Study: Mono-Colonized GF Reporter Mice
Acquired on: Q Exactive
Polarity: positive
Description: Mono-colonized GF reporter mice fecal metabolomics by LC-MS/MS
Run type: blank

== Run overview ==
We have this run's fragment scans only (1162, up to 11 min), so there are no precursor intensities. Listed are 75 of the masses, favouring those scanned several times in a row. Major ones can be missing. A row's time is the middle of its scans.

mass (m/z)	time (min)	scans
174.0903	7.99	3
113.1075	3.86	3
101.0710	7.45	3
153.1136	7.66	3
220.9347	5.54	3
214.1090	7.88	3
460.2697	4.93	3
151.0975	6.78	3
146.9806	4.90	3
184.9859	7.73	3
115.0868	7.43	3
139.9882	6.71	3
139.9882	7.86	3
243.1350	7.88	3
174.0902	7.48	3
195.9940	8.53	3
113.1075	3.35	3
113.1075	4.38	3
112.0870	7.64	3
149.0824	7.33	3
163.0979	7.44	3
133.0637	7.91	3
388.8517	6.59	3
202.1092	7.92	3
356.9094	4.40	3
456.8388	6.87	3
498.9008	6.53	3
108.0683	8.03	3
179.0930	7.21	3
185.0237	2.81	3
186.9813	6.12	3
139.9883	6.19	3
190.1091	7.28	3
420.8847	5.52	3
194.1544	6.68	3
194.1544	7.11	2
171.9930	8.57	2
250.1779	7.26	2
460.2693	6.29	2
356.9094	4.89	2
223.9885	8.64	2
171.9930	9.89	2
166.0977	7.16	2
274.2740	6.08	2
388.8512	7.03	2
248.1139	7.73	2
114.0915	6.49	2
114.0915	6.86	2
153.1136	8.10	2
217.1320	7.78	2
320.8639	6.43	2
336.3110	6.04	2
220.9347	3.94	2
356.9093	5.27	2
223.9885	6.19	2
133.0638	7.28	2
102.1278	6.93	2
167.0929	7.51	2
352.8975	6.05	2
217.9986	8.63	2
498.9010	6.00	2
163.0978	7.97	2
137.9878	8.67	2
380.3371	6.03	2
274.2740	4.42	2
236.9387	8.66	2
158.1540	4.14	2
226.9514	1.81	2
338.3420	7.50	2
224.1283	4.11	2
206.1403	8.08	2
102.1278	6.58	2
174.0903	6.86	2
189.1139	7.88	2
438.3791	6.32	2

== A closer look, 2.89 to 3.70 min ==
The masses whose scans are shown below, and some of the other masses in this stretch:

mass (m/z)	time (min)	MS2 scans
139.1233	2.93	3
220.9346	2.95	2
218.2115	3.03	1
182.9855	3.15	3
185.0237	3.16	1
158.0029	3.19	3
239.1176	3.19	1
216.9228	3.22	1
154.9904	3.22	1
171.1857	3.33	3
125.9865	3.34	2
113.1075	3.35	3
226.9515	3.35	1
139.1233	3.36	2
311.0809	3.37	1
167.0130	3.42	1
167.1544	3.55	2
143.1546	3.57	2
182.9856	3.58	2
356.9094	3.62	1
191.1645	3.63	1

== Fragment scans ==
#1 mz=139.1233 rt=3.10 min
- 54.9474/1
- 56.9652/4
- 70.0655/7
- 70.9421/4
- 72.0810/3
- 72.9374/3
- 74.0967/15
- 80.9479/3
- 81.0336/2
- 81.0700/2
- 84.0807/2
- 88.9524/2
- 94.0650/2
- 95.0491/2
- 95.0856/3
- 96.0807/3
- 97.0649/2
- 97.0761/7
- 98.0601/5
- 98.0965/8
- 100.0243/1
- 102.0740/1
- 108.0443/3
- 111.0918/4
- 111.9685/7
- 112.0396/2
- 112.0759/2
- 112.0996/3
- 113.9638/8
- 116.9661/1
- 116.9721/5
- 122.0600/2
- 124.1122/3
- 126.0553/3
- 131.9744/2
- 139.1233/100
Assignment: Tentative composition C8H15N2+. The call may need more than this one scan.

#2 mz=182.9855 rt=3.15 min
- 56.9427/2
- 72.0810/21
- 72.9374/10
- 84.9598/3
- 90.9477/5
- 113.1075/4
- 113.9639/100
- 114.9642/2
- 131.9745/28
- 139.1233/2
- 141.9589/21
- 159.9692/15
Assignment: Likely inorganic or metal-containing ion.

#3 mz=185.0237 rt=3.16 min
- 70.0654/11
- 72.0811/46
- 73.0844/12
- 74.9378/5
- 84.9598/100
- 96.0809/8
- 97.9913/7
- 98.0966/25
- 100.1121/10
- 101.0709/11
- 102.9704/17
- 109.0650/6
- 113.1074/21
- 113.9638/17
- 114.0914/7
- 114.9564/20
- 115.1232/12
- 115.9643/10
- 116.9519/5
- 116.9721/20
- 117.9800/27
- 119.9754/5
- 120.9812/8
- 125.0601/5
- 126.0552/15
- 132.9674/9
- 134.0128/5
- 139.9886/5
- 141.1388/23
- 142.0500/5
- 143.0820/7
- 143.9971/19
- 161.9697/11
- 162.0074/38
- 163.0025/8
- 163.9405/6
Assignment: Likely inorganic or metal-containing ion. A better scan would help confirm this.

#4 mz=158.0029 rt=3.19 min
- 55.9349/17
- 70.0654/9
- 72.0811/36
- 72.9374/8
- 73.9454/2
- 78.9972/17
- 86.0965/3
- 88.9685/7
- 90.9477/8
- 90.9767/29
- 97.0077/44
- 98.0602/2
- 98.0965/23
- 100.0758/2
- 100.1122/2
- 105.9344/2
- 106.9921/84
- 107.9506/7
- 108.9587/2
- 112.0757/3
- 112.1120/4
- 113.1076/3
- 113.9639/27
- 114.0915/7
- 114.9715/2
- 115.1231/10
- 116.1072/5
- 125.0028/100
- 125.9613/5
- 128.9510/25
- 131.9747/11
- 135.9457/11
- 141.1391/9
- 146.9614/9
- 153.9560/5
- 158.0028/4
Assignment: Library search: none. No confident formula.

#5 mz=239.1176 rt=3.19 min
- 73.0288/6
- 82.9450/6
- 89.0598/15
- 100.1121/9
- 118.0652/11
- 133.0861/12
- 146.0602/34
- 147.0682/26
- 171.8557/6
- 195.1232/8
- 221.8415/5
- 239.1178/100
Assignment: Ion C15H15N2O+, likely [M+H]+ of C15H14N2O; structure open. A better scan would help confirm this.
Assigned peaks:
118.0652: C8H8N+
146.0602: C9H8NO+ (C6H7N lost)
147.0682: C9H9NO+•
239.1178: precursor

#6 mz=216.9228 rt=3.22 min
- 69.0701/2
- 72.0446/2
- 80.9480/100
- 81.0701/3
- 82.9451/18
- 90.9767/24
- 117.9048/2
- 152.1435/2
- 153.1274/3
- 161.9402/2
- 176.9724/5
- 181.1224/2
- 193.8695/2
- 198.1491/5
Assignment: Likely salt cluster ion: C2O2ClF3Na3+.

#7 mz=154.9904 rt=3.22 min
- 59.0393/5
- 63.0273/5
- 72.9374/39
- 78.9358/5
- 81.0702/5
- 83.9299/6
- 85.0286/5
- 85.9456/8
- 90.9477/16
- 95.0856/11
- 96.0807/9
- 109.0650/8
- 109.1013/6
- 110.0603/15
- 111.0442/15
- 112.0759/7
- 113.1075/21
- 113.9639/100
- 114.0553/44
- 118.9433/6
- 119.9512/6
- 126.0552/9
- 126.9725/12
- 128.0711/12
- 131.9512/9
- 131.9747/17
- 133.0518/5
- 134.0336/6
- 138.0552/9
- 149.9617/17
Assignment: Likely iron adduct ion: FeC4H7N2O+. A better scan would help confirm this.

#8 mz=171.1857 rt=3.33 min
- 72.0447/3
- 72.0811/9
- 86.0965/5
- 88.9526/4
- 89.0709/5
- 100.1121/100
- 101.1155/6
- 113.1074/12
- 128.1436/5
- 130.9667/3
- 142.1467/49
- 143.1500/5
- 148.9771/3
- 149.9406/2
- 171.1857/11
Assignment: Ion C10H23N2+, likely [M+H]+ of C10H22N2; structure open.
Possible structures for C10H22N2 [M+H]+ (probability):
N,N,N',N'-tetraethylethene-1,2-diamine, CCN(C=CN(CC)CC)CC (0.17)
other (0.83)
Assigned peaks:
72.0811: C4H10N+ (C6H13N lost)
86.0965: C5H12N+ (C5H11N lost)
100.1121: C6H14N+ (C4H9N lost)
113.1074: C6H13N2+ (C4H10 lost)
128.1436: C8H18N+ (C2H5N lost)
171.1857: precursor

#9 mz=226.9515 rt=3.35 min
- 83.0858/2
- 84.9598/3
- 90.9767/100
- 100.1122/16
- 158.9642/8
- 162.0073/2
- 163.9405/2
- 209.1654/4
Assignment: Likely salt cluster ion.

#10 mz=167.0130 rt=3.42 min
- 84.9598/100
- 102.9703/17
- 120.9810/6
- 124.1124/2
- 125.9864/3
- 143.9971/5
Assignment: Likely inorganic or metal-containing ion.

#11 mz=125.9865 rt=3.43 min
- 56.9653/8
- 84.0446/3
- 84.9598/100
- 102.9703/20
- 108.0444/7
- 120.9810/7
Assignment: Likely calcium adduct ion: CaC3H4NO2+.

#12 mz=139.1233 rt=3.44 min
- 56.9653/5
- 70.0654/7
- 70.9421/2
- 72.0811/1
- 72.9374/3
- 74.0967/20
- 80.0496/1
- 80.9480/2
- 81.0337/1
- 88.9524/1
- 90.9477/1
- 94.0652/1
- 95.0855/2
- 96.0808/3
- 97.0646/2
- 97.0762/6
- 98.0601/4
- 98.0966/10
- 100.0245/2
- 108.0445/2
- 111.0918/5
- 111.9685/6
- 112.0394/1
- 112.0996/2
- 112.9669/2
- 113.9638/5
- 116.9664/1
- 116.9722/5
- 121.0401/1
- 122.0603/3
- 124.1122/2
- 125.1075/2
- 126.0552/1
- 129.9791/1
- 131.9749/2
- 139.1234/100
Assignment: Tentative composition C8H15N2+. A better scan would help confirm this.
Assigned peaks:
70.0654: C4H8N+ (C4H7N lost)
72.0811: C4H10N+ (C4H5N lost)
74.0967: C4H12N+ (C4H3N lost)
80.0496: C5H6N+ (C3H9N lost)
94.0652: C6H8N+ (C2H7N lost)
95.0855: C7H11+ (CH4N2 lost)
96.0808: C6H10N+ (C2H5N lost)
97.0762: C5H9N2+ (C3H6 lost)
98.0966: C6H12N+ (C2H3N lost)
111.0918: C6H11N2+ (C2H4 lost)
125.1075: C7H13N2+ (CH2 lost)
139.1234: precursor

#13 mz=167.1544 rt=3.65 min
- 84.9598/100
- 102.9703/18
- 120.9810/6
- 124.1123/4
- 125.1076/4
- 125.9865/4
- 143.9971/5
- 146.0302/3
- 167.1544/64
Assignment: Tentative composition C10H19N2+. The call may need more than this one scan. Some main peaks are unassigned, so the spectrum may be mixed.

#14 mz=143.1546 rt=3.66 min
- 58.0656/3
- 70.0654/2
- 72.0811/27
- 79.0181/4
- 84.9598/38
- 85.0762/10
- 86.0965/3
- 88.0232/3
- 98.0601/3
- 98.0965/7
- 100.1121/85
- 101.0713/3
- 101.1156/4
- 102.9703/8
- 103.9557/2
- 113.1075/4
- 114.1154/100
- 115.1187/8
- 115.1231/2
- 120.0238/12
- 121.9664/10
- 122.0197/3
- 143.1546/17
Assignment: Ion C8H19N2+, likely [M+H]+ of C8H18N2; structure open.
Assigned peaks:
72.0811: C4H10N+ (C4H9N lost)
85.0762: C4H9N2+ (C4H10 lost)
98.0965: C6H12N+ (C2H7N lost)
100.1121: C6H14N+ (C2H5N lost)
113.1075: C6H13N2+ (C2H6 lost)
143.1546: precursor

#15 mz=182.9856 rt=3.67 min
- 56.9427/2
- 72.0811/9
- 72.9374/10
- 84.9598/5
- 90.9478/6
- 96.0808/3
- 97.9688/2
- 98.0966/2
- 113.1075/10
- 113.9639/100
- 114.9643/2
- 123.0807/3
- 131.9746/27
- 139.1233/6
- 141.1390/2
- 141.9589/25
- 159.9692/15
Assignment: Likely inorganic or metal-containing ion.

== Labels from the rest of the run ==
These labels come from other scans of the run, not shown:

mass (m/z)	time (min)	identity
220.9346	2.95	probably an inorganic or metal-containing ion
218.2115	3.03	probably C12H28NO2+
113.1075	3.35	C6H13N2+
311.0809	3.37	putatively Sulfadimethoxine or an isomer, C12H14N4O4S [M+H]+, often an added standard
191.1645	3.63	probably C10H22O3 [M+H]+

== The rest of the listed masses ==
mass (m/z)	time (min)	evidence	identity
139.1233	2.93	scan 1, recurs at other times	tentatively C8H15N2+ (perhaps background, or a peak's tail)
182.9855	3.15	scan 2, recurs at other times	probably an inorganic or metal-containing ion (perhaps background, or a peak's tail)
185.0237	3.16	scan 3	probably an inorganic or metal-containing ion
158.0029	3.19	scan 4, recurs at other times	no label (perhaps background, or a peak's tail)
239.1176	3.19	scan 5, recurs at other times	probably C15H14N2O [M+H]+ (perhaps background, or a peak's tail)
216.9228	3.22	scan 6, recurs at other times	probably a salt cluster ion (perhaps background, or a peak's tail)
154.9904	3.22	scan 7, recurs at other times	probably an iron adduct ion (perhaps background, or a peak's tail)
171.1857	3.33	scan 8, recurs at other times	probably C10H22N2 [M+H]+ (perhaps background, or a peak's tail)
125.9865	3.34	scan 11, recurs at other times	probably a calcium adduct ion (perhaps background, or a peak's tail)
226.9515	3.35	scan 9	probably a salt cluster ion
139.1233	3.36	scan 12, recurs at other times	tentatively C8H15N2+ (perhaps background, or a peak's tail)
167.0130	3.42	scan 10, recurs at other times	probably an inorganic or metal-containing ion (perhaps background, or a peak's tail)
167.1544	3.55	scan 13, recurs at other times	tentatively C10H19N2+ (the spectrum may be mixed) (perhaps background, or a peak's tail)
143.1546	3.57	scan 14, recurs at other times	probably C8H18N2 [M+H]+ (perhaps background, or a peak's tail)
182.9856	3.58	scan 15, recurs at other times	probably an inorganic or metal-containing ion (perhaps background, or a peak's tail)
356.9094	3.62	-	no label